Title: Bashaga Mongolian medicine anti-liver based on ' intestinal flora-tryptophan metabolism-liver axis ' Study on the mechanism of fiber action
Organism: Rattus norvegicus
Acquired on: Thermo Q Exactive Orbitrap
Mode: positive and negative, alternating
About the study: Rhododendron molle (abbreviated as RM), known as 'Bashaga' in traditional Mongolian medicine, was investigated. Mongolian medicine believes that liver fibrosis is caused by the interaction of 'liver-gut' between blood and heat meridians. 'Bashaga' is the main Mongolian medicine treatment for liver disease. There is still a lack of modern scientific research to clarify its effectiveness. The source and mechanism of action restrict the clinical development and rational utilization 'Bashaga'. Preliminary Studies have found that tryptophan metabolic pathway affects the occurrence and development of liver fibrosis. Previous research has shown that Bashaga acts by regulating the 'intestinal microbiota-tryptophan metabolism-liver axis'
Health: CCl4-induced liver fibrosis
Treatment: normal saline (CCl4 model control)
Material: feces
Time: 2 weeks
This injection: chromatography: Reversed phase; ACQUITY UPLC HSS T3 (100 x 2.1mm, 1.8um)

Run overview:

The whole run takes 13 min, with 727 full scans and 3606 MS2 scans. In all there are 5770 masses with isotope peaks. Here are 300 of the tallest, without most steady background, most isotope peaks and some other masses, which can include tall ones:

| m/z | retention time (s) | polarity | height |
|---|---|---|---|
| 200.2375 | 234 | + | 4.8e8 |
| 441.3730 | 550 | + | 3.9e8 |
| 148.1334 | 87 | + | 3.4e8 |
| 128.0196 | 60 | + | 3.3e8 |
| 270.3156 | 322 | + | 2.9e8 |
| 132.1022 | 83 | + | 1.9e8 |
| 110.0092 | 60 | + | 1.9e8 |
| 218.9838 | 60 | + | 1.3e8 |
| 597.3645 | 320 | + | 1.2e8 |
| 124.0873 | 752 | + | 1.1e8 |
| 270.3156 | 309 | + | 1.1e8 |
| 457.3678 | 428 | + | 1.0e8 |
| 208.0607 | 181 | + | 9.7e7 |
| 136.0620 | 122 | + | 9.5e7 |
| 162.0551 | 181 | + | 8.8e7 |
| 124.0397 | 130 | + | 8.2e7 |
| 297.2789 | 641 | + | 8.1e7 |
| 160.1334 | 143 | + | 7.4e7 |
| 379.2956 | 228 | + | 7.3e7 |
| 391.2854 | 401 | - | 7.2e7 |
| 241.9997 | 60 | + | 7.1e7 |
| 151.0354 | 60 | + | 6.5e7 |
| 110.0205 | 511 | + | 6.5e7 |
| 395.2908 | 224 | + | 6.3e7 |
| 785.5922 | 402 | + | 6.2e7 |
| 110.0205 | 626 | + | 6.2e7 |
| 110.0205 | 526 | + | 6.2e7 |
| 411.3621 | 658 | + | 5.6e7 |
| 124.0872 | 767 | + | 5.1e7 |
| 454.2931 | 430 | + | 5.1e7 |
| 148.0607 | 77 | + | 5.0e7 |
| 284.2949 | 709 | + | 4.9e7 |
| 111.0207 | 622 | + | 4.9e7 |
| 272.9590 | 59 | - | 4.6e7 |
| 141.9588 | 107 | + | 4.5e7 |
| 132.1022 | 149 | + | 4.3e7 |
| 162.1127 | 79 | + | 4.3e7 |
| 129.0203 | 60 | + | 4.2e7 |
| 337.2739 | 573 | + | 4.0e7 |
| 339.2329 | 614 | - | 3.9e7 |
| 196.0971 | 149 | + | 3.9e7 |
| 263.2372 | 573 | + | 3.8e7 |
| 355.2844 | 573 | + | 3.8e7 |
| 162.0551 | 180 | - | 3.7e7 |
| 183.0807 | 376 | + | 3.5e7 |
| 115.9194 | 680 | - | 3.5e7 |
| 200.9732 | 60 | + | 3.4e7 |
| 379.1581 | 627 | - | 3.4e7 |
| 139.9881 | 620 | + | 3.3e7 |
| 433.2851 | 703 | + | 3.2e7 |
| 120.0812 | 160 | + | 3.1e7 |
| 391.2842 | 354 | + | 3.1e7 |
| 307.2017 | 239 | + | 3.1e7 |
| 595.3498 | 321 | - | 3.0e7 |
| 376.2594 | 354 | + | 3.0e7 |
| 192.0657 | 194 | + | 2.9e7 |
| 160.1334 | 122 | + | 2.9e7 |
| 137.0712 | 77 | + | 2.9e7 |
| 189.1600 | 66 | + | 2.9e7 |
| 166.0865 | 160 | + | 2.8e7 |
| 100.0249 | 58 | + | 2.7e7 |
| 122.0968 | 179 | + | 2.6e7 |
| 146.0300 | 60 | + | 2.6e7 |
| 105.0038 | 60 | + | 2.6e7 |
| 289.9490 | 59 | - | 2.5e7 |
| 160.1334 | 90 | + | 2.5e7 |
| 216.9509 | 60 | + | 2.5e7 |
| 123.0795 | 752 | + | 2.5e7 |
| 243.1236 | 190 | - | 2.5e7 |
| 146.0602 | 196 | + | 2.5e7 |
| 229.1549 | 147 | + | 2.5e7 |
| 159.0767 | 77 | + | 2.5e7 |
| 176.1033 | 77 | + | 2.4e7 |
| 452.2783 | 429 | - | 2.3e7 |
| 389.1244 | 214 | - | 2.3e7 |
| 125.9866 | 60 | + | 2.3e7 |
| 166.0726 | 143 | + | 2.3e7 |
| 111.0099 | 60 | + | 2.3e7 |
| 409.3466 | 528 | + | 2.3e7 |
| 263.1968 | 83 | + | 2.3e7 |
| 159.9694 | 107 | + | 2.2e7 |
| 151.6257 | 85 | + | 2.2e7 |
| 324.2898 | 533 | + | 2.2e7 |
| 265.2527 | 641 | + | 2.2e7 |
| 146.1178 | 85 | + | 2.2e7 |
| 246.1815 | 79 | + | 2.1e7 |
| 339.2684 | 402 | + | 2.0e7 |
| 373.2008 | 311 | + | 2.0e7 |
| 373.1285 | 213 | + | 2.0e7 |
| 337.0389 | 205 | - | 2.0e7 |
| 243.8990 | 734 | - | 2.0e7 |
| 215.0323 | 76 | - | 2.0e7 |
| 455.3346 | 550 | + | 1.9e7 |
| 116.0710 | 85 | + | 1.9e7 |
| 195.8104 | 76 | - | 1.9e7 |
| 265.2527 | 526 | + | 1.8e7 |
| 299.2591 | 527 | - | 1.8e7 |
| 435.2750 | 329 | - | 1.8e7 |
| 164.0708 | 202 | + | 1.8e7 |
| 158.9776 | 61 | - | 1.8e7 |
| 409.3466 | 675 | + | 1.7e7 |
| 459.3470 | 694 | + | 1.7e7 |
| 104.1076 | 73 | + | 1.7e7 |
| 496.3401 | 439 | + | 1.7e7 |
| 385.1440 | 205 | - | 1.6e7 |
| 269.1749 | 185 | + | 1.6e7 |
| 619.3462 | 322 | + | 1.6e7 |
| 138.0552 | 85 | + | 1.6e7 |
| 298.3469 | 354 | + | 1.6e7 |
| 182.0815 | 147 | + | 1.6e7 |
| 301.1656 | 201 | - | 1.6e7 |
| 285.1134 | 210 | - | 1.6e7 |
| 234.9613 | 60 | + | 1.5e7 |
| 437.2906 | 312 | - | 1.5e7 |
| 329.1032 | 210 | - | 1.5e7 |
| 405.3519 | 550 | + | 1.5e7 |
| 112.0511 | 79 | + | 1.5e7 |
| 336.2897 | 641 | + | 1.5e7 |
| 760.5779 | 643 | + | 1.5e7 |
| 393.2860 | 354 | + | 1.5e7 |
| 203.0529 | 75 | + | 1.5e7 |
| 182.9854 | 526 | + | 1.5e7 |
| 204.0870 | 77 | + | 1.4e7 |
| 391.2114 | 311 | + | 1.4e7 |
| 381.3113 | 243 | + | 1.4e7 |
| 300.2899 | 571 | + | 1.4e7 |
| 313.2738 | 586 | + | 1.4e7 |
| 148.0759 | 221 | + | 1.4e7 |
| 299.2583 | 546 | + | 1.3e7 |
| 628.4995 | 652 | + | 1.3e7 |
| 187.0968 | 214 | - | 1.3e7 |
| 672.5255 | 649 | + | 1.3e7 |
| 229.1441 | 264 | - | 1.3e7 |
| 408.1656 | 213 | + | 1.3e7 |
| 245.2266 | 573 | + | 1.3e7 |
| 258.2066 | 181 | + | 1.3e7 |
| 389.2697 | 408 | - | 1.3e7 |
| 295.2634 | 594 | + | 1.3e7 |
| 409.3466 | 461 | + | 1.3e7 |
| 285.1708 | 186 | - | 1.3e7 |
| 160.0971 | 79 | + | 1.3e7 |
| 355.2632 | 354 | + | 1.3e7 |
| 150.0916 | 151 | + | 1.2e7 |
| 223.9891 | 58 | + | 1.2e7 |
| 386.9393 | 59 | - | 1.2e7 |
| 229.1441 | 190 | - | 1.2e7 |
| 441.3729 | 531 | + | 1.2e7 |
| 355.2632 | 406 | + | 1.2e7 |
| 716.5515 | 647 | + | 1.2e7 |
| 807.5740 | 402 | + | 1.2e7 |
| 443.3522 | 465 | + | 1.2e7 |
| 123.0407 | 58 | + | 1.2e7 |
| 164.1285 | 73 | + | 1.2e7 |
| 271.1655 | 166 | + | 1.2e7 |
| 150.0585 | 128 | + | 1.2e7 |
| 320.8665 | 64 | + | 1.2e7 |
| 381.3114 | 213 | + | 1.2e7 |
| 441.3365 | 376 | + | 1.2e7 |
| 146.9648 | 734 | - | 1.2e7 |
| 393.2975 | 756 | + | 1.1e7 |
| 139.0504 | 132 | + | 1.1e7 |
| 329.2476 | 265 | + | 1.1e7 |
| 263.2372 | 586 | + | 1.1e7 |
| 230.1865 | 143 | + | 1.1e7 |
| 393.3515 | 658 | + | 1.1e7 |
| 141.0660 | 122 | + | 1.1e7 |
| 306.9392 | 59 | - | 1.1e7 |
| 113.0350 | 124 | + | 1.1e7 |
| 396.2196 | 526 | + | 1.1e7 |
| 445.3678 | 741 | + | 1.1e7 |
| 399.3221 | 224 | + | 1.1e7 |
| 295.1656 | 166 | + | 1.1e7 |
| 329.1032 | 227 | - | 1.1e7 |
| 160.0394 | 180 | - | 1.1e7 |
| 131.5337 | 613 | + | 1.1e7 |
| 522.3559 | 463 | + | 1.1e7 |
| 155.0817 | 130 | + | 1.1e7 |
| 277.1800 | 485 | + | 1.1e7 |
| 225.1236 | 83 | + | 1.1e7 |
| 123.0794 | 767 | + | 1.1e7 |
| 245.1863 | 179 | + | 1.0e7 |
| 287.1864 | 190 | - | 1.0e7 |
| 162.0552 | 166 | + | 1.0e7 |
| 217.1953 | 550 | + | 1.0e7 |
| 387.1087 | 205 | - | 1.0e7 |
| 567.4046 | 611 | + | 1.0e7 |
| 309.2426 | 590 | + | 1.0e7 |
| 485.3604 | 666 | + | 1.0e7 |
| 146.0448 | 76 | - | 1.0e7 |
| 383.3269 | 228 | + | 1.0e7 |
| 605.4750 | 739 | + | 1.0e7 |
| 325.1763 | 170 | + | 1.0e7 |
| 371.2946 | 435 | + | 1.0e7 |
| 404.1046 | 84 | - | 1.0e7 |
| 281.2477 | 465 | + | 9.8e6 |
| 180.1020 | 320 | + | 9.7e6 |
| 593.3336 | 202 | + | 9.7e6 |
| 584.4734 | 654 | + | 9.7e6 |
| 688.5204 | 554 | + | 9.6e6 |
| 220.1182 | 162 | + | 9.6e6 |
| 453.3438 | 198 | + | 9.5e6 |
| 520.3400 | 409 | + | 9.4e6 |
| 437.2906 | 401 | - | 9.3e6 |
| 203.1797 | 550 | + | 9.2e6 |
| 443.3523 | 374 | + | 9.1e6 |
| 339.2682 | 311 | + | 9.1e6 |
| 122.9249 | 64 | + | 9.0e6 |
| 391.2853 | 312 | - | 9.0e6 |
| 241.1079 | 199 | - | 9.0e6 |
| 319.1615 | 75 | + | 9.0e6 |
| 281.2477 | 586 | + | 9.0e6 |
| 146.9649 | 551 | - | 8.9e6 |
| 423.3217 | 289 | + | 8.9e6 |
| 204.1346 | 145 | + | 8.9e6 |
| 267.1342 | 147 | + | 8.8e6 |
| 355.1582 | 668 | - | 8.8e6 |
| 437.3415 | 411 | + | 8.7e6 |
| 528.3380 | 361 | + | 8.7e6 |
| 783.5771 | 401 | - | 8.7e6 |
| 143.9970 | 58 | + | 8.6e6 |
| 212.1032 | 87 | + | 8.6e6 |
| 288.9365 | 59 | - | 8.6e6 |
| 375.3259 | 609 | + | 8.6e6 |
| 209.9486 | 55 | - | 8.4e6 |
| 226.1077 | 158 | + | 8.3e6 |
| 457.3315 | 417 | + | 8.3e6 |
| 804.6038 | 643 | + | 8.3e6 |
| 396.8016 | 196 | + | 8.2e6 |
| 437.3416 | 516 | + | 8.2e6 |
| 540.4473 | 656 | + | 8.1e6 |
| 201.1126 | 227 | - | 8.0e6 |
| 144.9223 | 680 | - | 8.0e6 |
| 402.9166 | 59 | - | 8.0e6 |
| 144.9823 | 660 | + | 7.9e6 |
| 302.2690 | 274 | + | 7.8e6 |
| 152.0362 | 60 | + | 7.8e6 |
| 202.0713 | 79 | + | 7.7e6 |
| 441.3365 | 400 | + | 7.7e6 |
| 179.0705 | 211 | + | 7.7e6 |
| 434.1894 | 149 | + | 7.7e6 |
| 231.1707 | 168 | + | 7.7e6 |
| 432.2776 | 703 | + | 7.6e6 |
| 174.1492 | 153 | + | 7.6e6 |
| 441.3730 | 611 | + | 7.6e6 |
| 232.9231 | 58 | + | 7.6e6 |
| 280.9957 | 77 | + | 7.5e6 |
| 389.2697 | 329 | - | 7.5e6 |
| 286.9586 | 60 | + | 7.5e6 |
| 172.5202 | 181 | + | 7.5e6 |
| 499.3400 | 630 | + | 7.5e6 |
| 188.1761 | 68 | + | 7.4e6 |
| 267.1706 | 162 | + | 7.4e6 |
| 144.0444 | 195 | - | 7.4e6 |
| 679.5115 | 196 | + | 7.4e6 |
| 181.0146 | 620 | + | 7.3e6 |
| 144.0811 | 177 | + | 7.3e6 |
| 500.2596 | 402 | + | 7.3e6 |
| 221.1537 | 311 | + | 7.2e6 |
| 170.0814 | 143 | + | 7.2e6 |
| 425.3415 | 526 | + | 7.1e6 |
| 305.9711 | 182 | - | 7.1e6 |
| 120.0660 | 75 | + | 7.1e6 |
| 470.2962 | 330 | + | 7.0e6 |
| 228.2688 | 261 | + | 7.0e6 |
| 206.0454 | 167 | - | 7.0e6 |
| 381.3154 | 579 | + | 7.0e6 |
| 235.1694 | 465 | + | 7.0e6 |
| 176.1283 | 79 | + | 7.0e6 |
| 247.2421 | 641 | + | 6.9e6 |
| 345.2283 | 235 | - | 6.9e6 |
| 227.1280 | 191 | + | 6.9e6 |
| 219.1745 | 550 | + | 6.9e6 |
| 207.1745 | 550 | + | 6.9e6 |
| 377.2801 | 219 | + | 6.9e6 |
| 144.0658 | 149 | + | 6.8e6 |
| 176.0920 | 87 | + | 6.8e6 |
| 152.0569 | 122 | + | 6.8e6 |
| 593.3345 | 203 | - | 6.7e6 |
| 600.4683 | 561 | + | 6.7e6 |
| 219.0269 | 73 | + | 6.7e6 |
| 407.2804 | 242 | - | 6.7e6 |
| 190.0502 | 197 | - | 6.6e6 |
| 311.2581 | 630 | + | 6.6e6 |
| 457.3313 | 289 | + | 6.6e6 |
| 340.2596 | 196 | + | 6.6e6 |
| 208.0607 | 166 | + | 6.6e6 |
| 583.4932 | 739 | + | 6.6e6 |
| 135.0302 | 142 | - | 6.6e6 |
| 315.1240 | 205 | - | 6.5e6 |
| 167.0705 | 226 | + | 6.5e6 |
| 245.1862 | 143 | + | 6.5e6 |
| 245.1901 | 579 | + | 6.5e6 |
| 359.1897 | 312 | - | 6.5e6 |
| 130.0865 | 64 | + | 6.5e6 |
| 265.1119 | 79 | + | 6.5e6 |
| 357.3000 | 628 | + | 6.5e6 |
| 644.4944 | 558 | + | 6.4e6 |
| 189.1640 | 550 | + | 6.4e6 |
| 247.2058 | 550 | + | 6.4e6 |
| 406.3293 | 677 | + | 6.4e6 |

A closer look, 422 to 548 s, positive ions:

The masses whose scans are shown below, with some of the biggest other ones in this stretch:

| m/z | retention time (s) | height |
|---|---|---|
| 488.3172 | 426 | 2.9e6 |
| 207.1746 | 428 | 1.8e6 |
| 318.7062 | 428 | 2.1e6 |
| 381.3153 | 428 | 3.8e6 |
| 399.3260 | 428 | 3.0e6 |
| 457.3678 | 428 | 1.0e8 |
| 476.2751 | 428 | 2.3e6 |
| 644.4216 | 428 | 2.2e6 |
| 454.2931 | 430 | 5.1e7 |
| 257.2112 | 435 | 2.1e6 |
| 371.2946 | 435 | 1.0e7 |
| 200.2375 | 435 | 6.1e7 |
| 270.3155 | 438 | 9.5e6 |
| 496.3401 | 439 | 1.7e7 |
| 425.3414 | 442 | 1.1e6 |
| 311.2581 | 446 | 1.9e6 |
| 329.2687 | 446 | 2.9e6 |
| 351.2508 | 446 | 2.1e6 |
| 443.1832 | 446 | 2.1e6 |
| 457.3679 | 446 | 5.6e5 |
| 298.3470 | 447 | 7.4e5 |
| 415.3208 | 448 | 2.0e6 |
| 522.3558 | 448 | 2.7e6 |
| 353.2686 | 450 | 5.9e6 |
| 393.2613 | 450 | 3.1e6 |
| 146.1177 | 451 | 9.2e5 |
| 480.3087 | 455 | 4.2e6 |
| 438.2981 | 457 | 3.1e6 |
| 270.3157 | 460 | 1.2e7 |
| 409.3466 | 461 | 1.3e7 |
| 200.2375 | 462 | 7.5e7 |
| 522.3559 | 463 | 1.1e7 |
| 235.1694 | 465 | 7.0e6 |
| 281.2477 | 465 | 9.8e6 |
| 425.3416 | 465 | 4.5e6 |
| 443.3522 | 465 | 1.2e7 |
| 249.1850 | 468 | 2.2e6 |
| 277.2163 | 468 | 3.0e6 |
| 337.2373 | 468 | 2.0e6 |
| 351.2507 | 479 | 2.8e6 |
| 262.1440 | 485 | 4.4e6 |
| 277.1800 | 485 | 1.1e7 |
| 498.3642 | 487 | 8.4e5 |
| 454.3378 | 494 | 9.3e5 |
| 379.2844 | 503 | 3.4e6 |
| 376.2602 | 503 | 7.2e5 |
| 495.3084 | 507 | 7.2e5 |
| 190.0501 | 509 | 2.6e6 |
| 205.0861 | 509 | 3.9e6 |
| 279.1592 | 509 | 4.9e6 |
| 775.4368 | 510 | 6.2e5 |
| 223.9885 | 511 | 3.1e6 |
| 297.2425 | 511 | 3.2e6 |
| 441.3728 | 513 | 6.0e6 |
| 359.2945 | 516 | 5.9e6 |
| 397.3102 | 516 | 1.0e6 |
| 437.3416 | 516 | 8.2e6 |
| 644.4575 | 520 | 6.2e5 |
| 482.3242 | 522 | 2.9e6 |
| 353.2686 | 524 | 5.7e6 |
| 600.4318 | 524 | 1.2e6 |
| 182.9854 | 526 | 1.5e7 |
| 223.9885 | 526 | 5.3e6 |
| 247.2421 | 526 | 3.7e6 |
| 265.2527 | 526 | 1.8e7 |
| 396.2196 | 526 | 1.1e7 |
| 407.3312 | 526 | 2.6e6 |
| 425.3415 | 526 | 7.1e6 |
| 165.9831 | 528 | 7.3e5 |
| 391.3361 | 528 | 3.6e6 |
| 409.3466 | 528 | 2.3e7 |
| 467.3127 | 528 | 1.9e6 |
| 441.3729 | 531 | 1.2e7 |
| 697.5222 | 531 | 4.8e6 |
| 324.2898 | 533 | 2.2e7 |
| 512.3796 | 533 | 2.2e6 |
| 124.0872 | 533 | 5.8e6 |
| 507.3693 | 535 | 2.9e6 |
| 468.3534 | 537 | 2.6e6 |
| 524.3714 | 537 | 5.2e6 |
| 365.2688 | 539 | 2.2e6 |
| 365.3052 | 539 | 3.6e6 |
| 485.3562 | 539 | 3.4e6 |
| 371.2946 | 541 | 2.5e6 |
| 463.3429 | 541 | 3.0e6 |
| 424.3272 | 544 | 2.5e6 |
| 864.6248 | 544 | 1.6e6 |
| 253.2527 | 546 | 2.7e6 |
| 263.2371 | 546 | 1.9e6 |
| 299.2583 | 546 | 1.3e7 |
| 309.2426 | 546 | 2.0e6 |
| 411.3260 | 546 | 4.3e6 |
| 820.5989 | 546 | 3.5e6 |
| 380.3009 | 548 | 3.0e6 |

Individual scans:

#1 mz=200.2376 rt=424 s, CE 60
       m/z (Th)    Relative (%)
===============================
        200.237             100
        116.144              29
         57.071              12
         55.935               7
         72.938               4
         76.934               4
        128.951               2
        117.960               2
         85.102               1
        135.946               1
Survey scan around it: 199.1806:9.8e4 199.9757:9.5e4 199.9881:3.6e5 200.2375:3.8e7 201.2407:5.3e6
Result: Composition C13H30N+; not identified further. Likely class: Organonitrogen compounds.

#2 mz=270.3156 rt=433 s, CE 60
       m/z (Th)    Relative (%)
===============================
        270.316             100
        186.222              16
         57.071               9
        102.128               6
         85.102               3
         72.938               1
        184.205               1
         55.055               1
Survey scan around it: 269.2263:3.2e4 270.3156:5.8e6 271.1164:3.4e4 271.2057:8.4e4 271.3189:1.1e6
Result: Composition C18H40N+; not identified further. Likely class: Organonitrogen compounds.

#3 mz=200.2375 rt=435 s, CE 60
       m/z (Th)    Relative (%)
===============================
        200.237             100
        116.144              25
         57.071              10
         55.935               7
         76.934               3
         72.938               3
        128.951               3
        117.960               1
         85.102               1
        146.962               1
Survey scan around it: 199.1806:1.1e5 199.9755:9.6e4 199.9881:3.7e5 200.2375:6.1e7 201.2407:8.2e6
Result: Fragments: 116.144 C7H18N+, 85.102 C6H13+, 57.071 C4H9+. Composition C13H30N+; not identified further. Likely class: Organonitrogen compounds.

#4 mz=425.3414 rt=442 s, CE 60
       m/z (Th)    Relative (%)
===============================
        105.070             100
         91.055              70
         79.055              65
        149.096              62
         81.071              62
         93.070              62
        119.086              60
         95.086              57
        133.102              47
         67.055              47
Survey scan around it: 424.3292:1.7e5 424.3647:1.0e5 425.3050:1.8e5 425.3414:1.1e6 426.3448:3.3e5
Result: Peaks explained: 105.070 C8H9+, 91.055 C7H7+, 79.055 C6H7+. Composition C29H45O2+; not identified further. Likely class: Prenol lipids.

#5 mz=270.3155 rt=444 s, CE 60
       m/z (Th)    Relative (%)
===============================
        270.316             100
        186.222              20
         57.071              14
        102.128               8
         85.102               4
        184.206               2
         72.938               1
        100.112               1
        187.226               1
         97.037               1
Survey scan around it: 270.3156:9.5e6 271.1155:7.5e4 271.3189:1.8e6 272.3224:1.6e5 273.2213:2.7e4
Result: Fragments: 186.222 C12H28N+, 57.071 C4H9+. Composition C18H40N+; not identified further. Likely class: Organonitrogen compounds.

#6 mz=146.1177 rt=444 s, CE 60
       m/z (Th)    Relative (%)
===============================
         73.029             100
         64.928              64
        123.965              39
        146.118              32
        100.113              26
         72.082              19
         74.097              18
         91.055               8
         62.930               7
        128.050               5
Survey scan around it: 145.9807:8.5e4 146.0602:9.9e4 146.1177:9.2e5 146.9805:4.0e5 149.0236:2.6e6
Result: Composition C7H16NO2+; not identified further.

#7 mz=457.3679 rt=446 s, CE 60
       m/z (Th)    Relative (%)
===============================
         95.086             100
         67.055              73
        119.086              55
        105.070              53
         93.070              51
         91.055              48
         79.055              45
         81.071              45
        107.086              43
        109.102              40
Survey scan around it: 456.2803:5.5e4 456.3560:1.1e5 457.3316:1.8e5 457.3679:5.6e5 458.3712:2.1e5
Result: C30H49O3+; most likely C30H48O3 as [M+H]+. No structure assigned. Likely class: Prenol lipids.

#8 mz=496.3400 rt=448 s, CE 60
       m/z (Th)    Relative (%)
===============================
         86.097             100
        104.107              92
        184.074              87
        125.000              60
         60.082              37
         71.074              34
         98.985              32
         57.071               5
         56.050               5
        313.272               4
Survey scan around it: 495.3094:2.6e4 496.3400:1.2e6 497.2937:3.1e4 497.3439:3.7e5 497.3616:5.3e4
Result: Fragments: 104.107 C5H14NO+, 86.097 C5H12N+. Lipid: LPC 16:0 (C24H50NO7P, [M+H]+).

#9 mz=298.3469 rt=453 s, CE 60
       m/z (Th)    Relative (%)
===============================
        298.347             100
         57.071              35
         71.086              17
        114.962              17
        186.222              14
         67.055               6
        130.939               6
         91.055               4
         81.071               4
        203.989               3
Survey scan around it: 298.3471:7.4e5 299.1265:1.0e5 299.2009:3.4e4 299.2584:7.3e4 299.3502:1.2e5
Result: Assigned ions: 186.222 C12H28N+, 71.086 C5H11+, 57.071 C4H9+. Composition C20H44N+; not identified further. Likely class: Organonitrogen compounds.

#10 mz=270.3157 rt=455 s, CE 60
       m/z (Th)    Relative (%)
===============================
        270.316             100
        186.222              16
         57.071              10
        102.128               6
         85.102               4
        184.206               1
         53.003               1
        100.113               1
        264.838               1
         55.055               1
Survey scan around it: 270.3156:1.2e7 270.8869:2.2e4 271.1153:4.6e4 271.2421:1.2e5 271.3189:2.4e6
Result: Peaks explained: 186.222 C12H28N+, 57.071 C4H9+. Composition C18H40N+; not identified further. Likely class: Organonitrogen compounds.

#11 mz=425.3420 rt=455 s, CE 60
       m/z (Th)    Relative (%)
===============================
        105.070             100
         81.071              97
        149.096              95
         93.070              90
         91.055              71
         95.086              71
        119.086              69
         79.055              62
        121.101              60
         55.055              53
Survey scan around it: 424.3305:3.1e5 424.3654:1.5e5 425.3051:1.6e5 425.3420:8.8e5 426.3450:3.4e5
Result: Composition C29H45O2+; not identified further.
Ranked candidates for C29H44O2 [M+H]+:
C=C(C)C1CCC2(C=O)CCC3(C)C(CCC4C5(C)CCC(=O)C(C)C5CCC43C)C12 (0.07)
CC1CCC2(C=O)CCC3(C)C(=CCC4C5(C)CCC(=O)C(C)(C)C5CCC43C)C2C1 (0.07)
not listed (0.86)

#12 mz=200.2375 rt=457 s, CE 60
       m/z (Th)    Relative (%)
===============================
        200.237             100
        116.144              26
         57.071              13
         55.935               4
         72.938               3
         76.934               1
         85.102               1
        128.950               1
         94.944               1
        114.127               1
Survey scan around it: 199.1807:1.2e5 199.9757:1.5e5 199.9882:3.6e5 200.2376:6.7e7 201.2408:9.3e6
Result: Composition C13H30N+; not identified further. Likely class: Organonitrogen compounds.

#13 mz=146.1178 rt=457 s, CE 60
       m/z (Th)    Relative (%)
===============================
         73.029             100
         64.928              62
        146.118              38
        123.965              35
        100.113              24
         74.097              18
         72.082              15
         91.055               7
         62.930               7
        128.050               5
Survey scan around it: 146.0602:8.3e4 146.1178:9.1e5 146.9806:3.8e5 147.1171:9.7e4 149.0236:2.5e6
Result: Peaks explained: 100.113 C6H14N+, 74.097 C4H12N+, 73.029 C3H5O2+. Composition C7H16NO2+; not identified further.

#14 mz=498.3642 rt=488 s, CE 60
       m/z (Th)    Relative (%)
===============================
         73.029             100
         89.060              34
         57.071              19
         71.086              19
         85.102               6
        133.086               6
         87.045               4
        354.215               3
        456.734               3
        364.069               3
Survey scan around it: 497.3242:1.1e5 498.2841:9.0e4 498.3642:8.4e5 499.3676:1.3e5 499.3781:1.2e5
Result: Best ion formula, uncertain: C24H52NO9+. The call may need more than this one scan.

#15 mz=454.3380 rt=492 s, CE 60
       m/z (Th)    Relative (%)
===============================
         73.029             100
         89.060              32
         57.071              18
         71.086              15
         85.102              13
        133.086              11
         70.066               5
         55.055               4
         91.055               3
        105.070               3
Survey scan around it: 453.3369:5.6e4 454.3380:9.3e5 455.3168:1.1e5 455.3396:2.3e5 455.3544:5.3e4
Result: Fragment formulas: 89.060 C4H9O2+, 73.029 C3H5O2+, 57.071 C4H9+. Best ion formula, uncertain: C22H48NO8+.

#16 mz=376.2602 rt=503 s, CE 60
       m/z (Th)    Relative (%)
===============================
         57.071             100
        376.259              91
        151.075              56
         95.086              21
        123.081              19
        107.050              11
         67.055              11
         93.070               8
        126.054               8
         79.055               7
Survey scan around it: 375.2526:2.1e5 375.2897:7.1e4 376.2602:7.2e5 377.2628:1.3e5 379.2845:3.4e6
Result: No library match. No formula scored well. Low-mass fragments fit 123.081 C8H11O+, 107.050 C7H7O+, 95.086 C7H11+, 93.070 C7H9+, 67.055 C5H7+.

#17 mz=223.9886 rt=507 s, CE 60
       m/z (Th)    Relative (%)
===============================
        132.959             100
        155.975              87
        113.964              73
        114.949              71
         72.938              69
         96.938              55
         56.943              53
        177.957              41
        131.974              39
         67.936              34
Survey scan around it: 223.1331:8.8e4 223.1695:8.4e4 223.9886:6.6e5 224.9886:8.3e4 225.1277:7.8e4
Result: Likely inorganic or metal-containing ion.

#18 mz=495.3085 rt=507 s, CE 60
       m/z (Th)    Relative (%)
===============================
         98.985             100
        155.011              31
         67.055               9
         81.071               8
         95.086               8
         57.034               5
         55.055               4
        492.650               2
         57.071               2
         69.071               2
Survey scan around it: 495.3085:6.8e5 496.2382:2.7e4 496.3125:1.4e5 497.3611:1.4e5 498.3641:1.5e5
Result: Fragments: 155.011 C3H8O5P+, 98.985 H4O4P+, 81.071 C6H9+, 67.055 C5H7+. C24H48O8P+; most likely C24H47O8P as [M+H]+. No structure assigned. Likely class: Glycerophospholipids.

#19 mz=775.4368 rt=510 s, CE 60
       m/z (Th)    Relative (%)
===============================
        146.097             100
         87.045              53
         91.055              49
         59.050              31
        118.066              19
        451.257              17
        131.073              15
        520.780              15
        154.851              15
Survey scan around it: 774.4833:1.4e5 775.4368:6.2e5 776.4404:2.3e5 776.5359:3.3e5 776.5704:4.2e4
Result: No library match. No formula scored well. Low-mass fragments fit 146.097 C10H12N+, 118.066 C8H8N+, 91.055 C7H7+, 87.045 C4H7O2+. Commonly read as 91.055 (benzyl or tropylium), though other structures fit.

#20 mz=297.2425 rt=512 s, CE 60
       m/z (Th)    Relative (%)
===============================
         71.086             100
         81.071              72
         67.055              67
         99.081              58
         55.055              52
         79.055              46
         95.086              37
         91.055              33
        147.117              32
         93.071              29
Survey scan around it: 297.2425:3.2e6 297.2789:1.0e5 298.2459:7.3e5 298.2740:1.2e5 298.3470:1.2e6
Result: Fragment formulas: 99.081 C6H11O+, 81.071 C6H9+, 79.055 C6H7+, 71.086 C5H11+, 67.055 C5H7+, 55.055 C4H7+. A weak lead: FA 18:2;O, C18H32O3, [M+H]+.

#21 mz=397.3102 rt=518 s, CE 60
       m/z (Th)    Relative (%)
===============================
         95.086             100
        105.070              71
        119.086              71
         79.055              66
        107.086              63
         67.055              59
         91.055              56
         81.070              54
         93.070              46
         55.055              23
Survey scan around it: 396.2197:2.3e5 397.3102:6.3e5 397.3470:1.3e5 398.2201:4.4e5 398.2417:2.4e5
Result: Fragment formulas: 119.086 C9H11+, 105.070 C8H9+, 95.086 C7H11+. Best ion formula, uncertain: C27H41O2+.

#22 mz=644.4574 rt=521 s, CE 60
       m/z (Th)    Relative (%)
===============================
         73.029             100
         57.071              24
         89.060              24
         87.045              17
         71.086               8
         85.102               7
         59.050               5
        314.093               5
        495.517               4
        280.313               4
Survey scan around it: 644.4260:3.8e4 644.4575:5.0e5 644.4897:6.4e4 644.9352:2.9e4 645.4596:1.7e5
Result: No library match. Formula candidates: C31H66NO12+, score 0.57. If right, neutral C31H62O12, [M+NH4]+. If C31H66NO12+: fragment formulas: 89.060 C4H9O2+, 87.045 C4H7O2+, 85.102 C6H13+, 73.029 C3H5O2+, 71.086 C5H11+, 57.071 C4H9+.

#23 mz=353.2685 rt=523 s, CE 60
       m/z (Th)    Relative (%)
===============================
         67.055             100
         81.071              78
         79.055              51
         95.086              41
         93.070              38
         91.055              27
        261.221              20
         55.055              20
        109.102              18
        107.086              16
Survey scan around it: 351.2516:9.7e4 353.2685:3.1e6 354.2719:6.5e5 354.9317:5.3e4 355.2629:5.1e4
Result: Fragment formulas: 95.086 C7H11+, 93.070 C7H9+, 91.055 C7H7+, 81.071 C6H9+, 79.055 C6H7+, 67.055 C5H7+. A weak lead: MG 18:3, C21H36O4, [M+H]+.

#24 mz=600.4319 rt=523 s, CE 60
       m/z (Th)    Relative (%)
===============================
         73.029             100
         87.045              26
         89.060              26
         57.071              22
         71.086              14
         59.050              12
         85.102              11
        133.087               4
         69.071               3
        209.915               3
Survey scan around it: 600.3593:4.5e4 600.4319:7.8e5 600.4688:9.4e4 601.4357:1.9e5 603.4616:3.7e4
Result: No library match. Formula candidates: C29H62NO11+, score 0.85. If right, neutral C29H58O11, [M+NH4]+. If C29H62NO11+: fragments: 89.060 C4H9O2+, 87.045 C4H7O2+, 73.029 C3H5O2+, 57.071 C4H9+.

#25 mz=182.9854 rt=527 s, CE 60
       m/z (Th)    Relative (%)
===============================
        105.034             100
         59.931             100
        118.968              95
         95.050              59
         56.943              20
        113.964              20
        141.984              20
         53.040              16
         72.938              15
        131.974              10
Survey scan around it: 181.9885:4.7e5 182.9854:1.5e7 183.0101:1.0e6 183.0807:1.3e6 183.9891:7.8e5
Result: Likely inorganic or metal-containing ion.

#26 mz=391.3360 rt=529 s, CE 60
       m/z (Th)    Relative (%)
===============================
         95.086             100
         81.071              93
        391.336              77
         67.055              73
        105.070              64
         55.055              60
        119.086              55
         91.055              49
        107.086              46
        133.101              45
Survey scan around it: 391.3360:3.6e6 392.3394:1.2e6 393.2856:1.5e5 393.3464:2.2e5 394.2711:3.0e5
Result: Assigned ions: 95.086 C7H11+, 81.071 C6H9+. Best ion formula, uncertain: C29H43+.

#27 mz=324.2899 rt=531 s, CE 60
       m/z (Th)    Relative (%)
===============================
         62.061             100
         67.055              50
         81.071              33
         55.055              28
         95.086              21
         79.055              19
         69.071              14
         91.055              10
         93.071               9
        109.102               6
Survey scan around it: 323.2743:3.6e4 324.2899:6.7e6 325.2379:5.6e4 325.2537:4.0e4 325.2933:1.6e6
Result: Fragments: 81.071 C6H9+, 67.055 C5H7+, 62.061 C2H8NO+, 55.055 C4H7+. A weak lead: NAE 18:2, C20H37NO2, [M+H]+.

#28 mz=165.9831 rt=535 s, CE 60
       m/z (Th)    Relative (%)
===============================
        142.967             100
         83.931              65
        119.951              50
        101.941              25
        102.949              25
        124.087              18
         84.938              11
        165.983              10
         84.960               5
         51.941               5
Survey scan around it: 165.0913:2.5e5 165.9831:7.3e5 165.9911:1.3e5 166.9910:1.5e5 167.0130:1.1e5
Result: Likely inorganic or metal-containing ion.

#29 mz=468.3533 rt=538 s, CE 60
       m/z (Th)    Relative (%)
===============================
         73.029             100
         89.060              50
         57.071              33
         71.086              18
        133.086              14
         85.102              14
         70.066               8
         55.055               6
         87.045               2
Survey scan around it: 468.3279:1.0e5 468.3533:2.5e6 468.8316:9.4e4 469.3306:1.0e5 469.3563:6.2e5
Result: Assigned ions: 89.060 C4H9O2+, 73.029 C3H5O2+. C23H50NO8+; most likely C23H46O8 as [M+NH4]+. No structure assigned.
Ranked candidates for C23H46O8 [M+NH4]+:
CCCCCCCCCCOCCOCCOCCOCCOCCOCCOC=O (in silico) (0.19)
not listed (0.81)

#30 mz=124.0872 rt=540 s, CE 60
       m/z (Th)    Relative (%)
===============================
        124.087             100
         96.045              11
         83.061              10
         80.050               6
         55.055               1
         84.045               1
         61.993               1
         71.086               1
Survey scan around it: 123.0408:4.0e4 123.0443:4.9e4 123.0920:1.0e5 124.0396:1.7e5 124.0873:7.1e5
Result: Composition C6H10N3+; not identified further. A better scan would help confirm this.

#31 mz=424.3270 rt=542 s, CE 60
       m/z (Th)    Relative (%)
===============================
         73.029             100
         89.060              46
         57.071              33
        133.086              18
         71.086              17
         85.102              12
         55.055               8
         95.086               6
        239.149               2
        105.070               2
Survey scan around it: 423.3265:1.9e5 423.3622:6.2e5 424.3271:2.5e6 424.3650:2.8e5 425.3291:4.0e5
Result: Peaks explained: 133.086 C6H13O3+, 89.060 C4H9O2+, 85.102 C6H13+, 73.029 C3H5O2+, 71.086 C5H11+, 57.071 C4H9+. C21H46NO7+; most likely C21H42O7 as [M+NH4]+. No structure assigned. Likely class: Carboxylic acids and derivatives.
Ranked candidates for C21H42O7 [M+NH4]+:
CCCCCCCCCCOCCOCCOCCOCCOCCOC=O (in silico) (0.17)
not listed (0.83)

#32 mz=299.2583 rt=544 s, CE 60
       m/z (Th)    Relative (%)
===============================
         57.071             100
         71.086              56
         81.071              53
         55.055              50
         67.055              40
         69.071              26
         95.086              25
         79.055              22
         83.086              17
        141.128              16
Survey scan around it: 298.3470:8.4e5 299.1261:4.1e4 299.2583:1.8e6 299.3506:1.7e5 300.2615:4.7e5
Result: Fragment formulas: 71.086 C5H11+, 57.071 C4H9+. C18H35O3+; most likely C18H34O3 as [M+H]+. No structure assigned. Likely class: Fatty Acyls.

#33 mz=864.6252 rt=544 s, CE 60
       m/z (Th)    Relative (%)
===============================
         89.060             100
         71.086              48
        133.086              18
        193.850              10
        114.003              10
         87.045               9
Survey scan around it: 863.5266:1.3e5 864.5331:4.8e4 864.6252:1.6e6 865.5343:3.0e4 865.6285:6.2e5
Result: C42H90NO16+; most likely C42H86O16 as [M+NH4]+. No structure assigned. Likely class: Organooxygen compounds. A better scan would help confirm this.

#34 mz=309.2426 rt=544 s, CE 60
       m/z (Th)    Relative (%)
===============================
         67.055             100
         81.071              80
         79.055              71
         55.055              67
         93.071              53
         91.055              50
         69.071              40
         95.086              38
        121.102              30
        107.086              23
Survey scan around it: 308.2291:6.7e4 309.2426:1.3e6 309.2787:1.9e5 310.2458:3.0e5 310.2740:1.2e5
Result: Assigned ions: 81.071 C6H9+, 79.055 C6H7+, 67.055 C5H7+. A weak lead: MG 16:2, C19H34O4, [M+H-H2O]+.

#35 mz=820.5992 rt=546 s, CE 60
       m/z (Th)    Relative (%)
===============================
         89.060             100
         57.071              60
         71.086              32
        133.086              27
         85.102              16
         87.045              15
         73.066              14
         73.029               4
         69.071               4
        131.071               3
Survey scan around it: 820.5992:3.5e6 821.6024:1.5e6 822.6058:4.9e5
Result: Assigned ions: 89.060 C4H9O2+, 57.071 C4H9+. C40H86NO15+; most likely C40H82O15 as [M+NH4]+. No structure assigned.

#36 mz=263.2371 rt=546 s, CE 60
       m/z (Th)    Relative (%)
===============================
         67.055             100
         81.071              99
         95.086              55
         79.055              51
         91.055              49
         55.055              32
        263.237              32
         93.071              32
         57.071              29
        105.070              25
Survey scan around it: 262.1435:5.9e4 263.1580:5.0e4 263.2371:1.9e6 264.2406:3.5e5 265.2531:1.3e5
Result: Assigned product ions: 95.086 C7H11+, 91.055 C7H7+, 81.071 C6H9+, 79.055 C6H7+, 67.055 C5H7+, 55.055 C4H7+. Composition C18H31O+; not identified further. Likely class: Fatty Acyls.

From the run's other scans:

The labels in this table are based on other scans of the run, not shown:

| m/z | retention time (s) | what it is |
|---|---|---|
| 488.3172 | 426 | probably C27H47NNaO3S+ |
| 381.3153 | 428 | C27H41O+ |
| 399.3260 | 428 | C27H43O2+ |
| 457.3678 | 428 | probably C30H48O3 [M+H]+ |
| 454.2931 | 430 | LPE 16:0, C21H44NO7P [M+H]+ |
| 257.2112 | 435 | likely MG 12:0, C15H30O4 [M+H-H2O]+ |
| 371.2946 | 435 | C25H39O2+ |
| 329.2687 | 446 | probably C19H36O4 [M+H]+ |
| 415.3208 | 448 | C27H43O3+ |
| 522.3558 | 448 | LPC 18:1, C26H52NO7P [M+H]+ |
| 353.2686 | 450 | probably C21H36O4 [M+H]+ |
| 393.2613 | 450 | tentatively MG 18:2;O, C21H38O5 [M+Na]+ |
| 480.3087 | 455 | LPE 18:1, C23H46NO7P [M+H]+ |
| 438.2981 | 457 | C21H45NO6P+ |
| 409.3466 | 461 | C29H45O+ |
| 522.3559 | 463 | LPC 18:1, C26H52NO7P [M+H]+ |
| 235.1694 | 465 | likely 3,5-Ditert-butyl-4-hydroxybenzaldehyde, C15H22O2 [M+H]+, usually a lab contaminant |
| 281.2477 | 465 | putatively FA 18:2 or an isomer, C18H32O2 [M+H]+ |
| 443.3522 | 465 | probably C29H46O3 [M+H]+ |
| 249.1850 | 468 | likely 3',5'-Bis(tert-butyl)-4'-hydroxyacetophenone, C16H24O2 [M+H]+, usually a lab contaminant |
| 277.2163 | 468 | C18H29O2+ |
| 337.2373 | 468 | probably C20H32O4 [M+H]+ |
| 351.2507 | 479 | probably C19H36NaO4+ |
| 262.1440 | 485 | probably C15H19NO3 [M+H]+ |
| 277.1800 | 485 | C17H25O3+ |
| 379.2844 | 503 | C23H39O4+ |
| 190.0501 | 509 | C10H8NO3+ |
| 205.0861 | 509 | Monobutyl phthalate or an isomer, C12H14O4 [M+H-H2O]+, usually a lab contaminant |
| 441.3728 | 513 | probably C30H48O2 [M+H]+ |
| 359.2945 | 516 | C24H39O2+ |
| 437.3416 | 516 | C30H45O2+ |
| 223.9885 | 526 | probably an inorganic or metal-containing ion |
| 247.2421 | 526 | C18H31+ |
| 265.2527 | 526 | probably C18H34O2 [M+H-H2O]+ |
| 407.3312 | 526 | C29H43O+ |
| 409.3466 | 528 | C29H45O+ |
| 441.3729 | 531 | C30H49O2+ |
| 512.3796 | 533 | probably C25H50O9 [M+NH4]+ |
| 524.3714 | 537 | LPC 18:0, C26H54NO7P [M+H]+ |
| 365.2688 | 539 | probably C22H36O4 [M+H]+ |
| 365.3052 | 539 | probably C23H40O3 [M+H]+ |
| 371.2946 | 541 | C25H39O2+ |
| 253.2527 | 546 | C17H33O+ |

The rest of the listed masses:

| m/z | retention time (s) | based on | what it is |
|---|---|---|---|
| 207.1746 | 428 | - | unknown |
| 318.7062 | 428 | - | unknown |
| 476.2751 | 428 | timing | probably [M+Na]+ of the molecule that gives 454.2931 (LPE 16:0) |
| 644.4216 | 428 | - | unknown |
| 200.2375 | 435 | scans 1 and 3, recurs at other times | C13H30N+ (perhaps background, or a peak's tail) |
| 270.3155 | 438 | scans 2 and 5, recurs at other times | C18H40N+ (perhaps background, or a peak's tail) |
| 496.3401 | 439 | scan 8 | LPC 16:0, C24H50NO7P [M+H]+ |
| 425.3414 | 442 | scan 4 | C29H45O2+ |
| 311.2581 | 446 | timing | probably [M+H-H2O]+ of the molecule that gives 329.2687 (C19H36O4) |
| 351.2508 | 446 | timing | probably [M+Na]+ of the molecule that gives 329.2687 (C19H36O4) |
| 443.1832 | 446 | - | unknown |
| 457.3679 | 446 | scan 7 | probably C30H48O3 [M+H]+ |
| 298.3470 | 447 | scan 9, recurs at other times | C20H44N+ (perhaps background, or a peak's tail) |
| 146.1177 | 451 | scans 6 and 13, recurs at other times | C7H16NO2+ (perhaps background, or a peak's tail) |
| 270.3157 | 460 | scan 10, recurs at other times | C18H40N+ (perhaps background, or a peak's tail) |
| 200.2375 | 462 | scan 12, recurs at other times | C13H30N+ (perhaps background, or a peak's tail) |
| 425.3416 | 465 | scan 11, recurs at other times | C29H45O2+ (perhaps background, or a peak's tail) |
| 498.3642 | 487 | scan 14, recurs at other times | tentatively C24H52NO9+ (perhaps background, or a peak's tail) |
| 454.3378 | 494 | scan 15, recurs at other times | tentatively C22H48NO8+ (perhaps background, or a peak's tail) |
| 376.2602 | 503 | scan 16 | unknown |
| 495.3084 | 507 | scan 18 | probably C24H47O8P [M+H]+ |
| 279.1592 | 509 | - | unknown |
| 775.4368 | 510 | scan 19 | unknown |
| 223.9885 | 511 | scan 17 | probably an inorganic or metal-containing ion |
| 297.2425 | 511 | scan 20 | tentatively FA 18:2;O, C18H32O3 [M+H]+ |
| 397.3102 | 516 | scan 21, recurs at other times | tentatively C27H41O2+ (perhaps background, or a peak's tail) |
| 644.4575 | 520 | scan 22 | unknown |
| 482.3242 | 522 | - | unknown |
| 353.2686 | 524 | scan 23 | tentatively MG 18:3, C21H36O4 [M+H]+ |
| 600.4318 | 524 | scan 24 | unknown |
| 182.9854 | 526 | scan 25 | probably an inorganic or metal-containing ion |
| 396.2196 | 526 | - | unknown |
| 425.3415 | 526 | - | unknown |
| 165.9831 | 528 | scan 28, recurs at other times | probably an inorganic or metal-containing ion (perhaps background, or a peak's tail) |
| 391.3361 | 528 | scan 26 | tentatively C29H43+ |
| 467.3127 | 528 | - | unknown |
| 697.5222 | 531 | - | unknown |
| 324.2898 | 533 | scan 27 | tentatively NAE 18:2, C20H37NO2 [M+H]+ |
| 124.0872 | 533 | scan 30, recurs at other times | probably C6H10N3+ (perhaps background, or a peak's tail) |
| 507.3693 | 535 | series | likely a PEG-type polymer or detergent, one of a series with steps of C2H4O |
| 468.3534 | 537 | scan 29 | probably C23H46O8 [M+NH4]+ |
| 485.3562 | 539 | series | likely a PEG-type polymer or detergent, one of a series with steps of C2H4O |
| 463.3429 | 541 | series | likely a PEG-type polymer or detergent, one of a series with steps of C2H4O |
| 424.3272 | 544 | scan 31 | probably C21H42O7 [M+NH4]+ |
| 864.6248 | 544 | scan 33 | probably C42H86O16 [M+NH4]+, in a PEG-type series, so probably a contaminant |
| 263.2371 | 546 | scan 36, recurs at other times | C18H31O+ (perhaps background, or a peak's tail) |
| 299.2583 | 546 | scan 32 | probably C18H34O3 [M+H]+ |
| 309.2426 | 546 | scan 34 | tentatively MG 16:2, C19H34O4 [M+H-H2O]+ |
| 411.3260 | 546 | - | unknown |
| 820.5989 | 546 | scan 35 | probably C40H82O15 [M+NH4]+, in a PEG-type series, so probably a contaminant |
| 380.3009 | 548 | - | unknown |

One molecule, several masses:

- At 430 s, 2 masses probably come from one molecule, LPE 16:0 (C21H44NO7P): 454.2931 [M+H]+ and 476.2751 [M+Na]+.
- At 446 s, 3 masses probably come from one molecule, C19H36O4: 329.2687 [M+H]+, 351.2508 [M+Na]+ and 311.2581 [M+H-H2O]+.